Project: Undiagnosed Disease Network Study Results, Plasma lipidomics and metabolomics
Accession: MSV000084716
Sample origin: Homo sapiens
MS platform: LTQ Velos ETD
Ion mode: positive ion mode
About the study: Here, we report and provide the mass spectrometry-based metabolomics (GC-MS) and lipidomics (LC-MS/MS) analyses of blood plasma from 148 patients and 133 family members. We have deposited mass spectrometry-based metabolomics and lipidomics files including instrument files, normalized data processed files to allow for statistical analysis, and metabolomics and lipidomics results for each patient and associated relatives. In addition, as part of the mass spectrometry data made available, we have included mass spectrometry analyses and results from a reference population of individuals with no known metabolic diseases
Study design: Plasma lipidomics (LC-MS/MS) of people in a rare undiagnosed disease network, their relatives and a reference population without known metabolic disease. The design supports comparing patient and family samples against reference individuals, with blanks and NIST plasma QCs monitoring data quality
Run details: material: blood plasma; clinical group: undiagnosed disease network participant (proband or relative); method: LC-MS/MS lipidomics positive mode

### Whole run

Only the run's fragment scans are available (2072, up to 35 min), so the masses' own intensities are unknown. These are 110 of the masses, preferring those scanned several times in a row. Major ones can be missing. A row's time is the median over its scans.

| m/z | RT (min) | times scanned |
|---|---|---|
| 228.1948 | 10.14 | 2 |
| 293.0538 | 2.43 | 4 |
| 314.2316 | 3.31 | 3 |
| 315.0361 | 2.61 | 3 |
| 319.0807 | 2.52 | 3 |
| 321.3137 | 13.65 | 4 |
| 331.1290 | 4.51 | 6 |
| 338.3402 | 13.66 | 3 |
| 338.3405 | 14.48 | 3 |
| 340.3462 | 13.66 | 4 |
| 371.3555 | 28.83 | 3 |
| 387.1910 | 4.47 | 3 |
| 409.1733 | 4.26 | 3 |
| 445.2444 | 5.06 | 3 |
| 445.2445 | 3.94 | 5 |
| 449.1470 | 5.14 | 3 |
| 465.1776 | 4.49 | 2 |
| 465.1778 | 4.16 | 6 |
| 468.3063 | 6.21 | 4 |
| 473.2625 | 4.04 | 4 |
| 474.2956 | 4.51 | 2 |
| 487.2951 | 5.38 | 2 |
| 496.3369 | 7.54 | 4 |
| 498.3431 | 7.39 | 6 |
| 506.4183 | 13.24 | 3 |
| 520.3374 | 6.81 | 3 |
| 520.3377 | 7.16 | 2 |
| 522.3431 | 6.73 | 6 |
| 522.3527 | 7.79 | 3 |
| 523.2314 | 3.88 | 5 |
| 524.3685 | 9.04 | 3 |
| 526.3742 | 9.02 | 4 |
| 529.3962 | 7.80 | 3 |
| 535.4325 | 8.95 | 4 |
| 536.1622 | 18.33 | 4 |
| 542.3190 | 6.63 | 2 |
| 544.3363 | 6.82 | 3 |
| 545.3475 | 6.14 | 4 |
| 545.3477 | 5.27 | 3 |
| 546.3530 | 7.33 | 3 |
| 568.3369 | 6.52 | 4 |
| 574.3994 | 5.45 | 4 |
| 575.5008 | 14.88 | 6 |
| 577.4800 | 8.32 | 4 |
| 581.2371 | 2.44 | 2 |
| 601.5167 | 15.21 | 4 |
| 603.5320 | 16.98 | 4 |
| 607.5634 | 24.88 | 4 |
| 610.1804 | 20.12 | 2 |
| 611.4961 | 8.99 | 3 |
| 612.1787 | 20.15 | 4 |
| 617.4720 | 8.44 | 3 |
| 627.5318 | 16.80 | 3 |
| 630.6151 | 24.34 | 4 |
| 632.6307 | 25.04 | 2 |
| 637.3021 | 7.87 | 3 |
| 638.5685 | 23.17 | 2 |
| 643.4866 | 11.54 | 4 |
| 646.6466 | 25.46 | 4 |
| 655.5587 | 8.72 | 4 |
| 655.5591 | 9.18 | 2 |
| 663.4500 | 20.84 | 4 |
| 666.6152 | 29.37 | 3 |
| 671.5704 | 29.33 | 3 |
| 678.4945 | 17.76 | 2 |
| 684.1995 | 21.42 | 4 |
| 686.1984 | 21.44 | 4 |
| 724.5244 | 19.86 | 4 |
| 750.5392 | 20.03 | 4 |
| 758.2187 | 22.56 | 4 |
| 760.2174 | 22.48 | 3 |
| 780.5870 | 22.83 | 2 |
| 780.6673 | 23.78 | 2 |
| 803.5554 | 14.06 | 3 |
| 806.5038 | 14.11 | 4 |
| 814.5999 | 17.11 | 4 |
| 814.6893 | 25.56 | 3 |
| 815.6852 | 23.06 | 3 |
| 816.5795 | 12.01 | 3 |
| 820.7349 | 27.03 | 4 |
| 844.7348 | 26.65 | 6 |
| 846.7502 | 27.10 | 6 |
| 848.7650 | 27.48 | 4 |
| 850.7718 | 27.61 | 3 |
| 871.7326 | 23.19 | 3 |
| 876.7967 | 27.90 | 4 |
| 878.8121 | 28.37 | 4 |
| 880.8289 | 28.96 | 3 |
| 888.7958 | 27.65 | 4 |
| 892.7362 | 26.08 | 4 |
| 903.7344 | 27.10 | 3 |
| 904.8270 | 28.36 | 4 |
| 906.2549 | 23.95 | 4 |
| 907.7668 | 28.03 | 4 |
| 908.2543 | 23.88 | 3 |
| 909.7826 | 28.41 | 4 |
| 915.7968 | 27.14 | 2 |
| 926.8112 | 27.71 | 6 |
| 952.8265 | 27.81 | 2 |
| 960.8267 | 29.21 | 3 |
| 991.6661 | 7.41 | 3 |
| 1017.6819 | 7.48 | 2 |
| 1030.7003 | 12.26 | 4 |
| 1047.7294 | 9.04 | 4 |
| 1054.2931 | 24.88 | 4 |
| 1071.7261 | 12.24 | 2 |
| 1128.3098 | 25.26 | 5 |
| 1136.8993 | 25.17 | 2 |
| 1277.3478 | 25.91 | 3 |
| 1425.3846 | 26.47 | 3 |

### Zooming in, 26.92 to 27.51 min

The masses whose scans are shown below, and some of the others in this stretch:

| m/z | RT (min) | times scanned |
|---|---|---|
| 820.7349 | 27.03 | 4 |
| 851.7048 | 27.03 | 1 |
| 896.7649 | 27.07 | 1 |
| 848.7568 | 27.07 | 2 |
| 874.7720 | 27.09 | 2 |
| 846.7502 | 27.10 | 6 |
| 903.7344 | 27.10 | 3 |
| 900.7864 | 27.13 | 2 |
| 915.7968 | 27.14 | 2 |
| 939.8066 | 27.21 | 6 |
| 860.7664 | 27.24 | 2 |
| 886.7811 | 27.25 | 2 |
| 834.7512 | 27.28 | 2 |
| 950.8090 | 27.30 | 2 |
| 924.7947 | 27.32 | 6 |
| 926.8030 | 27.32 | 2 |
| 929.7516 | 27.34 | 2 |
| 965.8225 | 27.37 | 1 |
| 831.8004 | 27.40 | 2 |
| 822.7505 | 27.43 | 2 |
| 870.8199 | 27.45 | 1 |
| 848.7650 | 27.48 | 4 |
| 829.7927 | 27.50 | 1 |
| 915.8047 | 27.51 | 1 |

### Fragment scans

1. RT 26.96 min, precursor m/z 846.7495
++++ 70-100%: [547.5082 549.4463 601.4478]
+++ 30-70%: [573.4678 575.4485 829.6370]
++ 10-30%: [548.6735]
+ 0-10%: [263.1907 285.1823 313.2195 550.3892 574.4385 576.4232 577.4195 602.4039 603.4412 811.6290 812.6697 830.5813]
Tentative composition C53H100NO6+. A better scan would help confirm this. Much of the strong signal is not assigned to this ion.

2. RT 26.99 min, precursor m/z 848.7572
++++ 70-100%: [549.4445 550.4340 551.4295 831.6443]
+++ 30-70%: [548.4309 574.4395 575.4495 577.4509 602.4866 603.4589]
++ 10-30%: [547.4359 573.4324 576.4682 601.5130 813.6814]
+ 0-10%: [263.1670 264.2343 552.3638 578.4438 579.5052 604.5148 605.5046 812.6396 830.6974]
Tentative composition C53H100NO6+. The selected precursor is its M+2 isotope peak.

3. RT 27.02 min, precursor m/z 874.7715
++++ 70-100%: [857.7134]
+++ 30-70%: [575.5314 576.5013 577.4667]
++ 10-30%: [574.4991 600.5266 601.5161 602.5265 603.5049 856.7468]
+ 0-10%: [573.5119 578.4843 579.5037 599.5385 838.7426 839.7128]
The ion is C55H102NO6+. The selected precursor is its M+2 isotope peak.

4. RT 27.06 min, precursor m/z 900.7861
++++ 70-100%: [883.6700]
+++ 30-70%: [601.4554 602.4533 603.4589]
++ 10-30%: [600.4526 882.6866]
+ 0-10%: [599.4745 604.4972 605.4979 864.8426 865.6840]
Tentative composition C57H104NO6+. The selected precursor is its M+2 isotope peak.

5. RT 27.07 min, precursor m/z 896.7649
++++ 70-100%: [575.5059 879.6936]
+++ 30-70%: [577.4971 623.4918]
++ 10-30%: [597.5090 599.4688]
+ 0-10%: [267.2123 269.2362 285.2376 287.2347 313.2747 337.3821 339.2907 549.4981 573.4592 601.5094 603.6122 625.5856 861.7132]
The ion is C57H102NO6+. Likely class: Glycerolipids.
Fragment ions:
m/z 623.4918 C40H65NO4+•
m/z 597.5090 C36H69O6+
m/z 577.4971 C40H65O2+
m/z 575.5059 C40H65NO+•
m/z 287.2347 C20H31O+

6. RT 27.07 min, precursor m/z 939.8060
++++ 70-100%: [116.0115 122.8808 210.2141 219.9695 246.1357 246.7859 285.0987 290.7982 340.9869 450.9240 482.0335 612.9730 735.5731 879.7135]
The ion is C59H107N2O6+. This ion alone may not settle the call.

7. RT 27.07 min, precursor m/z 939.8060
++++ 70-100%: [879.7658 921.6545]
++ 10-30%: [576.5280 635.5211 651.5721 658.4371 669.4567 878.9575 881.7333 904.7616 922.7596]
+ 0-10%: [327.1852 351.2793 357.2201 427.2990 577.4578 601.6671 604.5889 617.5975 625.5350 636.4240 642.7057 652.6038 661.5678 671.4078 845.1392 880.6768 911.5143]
Tentative composition C59H107N2O6+. This ion alone may not settle the call.

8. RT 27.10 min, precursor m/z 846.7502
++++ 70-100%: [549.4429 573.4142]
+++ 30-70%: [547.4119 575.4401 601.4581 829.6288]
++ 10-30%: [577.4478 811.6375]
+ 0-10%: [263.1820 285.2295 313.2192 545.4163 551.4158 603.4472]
The ion is C53H100NO6+. A better scan would help confirm this. Much of the strong signal is not assigned to this ion.

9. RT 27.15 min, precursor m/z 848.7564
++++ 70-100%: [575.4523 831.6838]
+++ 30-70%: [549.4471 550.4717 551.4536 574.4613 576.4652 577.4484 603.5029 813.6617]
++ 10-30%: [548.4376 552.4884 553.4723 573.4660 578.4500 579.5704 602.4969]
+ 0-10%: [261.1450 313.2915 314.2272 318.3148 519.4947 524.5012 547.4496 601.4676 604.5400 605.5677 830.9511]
Tentative composition C53H100NO6+. The selected precursor is its M+2 isotope peak.

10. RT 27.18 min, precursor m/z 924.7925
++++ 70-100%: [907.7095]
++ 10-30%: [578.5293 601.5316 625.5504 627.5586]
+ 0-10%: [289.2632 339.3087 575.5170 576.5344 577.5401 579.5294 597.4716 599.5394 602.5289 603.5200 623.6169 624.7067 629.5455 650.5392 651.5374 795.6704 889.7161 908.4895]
Tentative composition C59H106NO6+. A better scan would help confirm this. Much of the strong signal is not assigned to this ion.

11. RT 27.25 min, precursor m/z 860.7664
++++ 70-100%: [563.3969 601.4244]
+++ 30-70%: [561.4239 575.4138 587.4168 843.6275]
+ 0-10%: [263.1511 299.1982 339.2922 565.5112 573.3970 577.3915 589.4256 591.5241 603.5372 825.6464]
The ion is C54H102NO6+. A better scan would help confirm this. Much of the strong signal is not assigned to this ion.

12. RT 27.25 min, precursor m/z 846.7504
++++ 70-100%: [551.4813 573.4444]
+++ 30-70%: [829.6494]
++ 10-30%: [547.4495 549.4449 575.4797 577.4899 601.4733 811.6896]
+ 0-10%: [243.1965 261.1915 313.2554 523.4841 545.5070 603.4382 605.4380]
The ion is C53H100NO6+. A better scan would help confirm this. Much of the strong signal is not assigned to this ion.

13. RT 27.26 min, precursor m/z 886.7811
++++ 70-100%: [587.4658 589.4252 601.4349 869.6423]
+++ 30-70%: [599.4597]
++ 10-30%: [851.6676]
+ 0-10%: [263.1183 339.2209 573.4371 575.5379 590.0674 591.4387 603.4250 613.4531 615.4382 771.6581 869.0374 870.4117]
Tentative composition C56H104NO6+. Much of the strong signal is not assigned to this ion.

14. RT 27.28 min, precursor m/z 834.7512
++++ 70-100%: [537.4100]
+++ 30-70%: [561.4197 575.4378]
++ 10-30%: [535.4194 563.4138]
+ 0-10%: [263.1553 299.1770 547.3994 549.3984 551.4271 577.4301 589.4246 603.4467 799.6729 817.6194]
The ion is C52H100NO6+. A better scan would help confirm this. Much of the strong signal is not assigned to this ion.

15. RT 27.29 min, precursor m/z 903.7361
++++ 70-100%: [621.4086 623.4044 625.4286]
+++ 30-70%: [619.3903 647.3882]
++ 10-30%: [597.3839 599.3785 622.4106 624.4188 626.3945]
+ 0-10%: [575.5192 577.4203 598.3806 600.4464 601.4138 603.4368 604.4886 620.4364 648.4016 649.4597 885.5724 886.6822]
The ion is C57H100NaO6+. A better scan would help confirm this.

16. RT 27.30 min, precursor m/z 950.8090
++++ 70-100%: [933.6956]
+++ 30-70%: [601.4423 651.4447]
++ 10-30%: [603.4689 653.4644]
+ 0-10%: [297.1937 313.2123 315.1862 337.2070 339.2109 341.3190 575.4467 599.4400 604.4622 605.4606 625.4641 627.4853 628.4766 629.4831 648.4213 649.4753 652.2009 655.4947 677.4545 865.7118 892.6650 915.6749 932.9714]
Tentative composition C61H108NO6+. A better scan would help confirm this. Much of the strong signal is not assigned to this ion.

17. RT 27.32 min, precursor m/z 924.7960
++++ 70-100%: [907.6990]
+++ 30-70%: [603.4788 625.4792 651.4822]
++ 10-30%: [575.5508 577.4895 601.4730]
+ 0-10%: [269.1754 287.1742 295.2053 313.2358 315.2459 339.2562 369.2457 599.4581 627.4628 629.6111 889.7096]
Tentative composition C59H106NO6+. A better scan would help confirm this. Much of the strong signal is not assigned to this ion.

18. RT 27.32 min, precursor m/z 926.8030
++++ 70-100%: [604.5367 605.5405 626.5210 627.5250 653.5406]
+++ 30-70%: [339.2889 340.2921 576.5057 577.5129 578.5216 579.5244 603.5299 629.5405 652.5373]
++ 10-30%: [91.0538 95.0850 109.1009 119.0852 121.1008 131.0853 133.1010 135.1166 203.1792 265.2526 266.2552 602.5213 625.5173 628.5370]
Tentative composition C59H106NO6+. The selected precursor is its M+2 isotope peak.

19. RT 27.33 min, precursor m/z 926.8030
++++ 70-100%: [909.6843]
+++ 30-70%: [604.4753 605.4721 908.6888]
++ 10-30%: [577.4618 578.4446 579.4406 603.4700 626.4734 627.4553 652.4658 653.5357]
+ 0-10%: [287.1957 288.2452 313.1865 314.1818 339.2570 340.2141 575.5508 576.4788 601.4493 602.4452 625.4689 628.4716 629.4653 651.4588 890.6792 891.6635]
Tentative composition C59H106NO6+. The selected precursor is its M+2 isotope peak.

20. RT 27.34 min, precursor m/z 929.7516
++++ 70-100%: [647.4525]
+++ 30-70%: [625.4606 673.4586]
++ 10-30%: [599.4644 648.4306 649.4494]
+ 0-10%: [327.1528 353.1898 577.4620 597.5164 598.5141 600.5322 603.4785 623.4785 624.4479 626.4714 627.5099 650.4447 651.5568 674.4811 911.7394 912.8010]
The ion is C59H102NaO6+. A better scan would help confirm this.

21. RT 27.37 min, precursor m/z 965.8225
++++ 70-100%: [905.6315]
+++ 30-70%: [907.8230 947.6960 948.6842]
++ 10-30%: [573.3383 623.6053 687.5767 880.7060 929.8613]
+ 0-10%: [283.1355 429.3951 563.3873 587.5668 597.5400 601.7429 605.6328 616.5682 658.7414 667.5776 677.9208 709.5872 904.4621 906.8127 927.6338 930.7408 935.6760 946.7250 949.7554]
Tentative composition C61H109N2O6+. This ion alone may not settle the call.

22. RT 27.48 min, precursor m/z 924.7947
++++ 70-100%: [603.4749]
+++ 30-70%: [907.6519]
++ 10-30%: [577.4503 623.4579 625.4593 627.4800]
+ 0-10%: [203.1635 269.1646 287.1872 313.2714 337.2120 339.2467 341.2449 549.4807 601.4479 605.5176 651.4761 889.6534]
Tentative composition C59H106NO6+. A better scan would help confirm this. Much of the strong signal is not assigned to this ion.

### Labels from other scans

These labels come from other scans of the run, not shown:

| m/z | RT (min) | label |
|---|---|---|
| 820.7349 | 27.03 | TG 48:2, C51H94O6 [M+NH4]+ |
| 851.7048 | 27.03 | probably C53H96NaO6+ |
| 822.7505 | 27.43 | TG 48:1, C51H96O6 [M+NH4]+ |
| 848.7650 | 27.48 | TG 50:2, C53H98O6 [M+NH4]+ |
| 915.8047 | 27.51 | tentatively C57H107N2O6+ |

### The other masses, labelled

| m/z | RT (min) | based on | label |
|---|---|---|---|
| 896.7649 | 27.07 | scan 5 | C57H102NO6+ |
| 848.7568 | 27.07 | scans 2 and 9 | perhaps an isotope peak of C53H100NO6+ |
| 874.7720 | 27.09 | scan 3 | perhaps an isotope peak of C55H102NO6+ |
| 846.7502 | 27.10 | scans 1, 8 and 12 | tentatively C53H100NO6+ (the spectrum may be mixed) |
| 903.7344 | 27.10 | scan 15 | probably C57H100NaO6+ |
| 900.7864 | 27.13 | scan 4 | perhaps an isotope peak of C57H104NO6+ |
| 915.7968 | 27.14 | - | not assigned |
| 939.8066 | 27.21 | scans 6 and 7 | probably C59H107N2O6+ |
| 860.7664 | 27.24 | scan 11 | probably C54H102NO6+ (the spectrum may be mixed) |
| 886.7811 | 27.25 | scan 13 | tentatively C56H104NO6+ (the spectrum may be mixed) |
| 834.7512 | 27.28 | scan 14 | probably C52H100NO6+ (the spectrum may be mixed) |
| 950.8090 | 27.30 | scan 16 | tentatively C61H108NO6+ (the spectrum may be mixed) |
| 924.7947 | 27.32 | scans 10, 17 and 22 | tentatively C59H106NO6+ (the spectrum may be mixed) |
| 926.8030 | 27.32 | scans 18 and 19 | perhaps an isotope peak of C59H106NO6+ |
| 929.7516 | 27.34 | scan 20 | probably C59H102NaO6+ |
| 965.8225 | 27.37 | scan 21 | tentatively C61H109N2O6+ |
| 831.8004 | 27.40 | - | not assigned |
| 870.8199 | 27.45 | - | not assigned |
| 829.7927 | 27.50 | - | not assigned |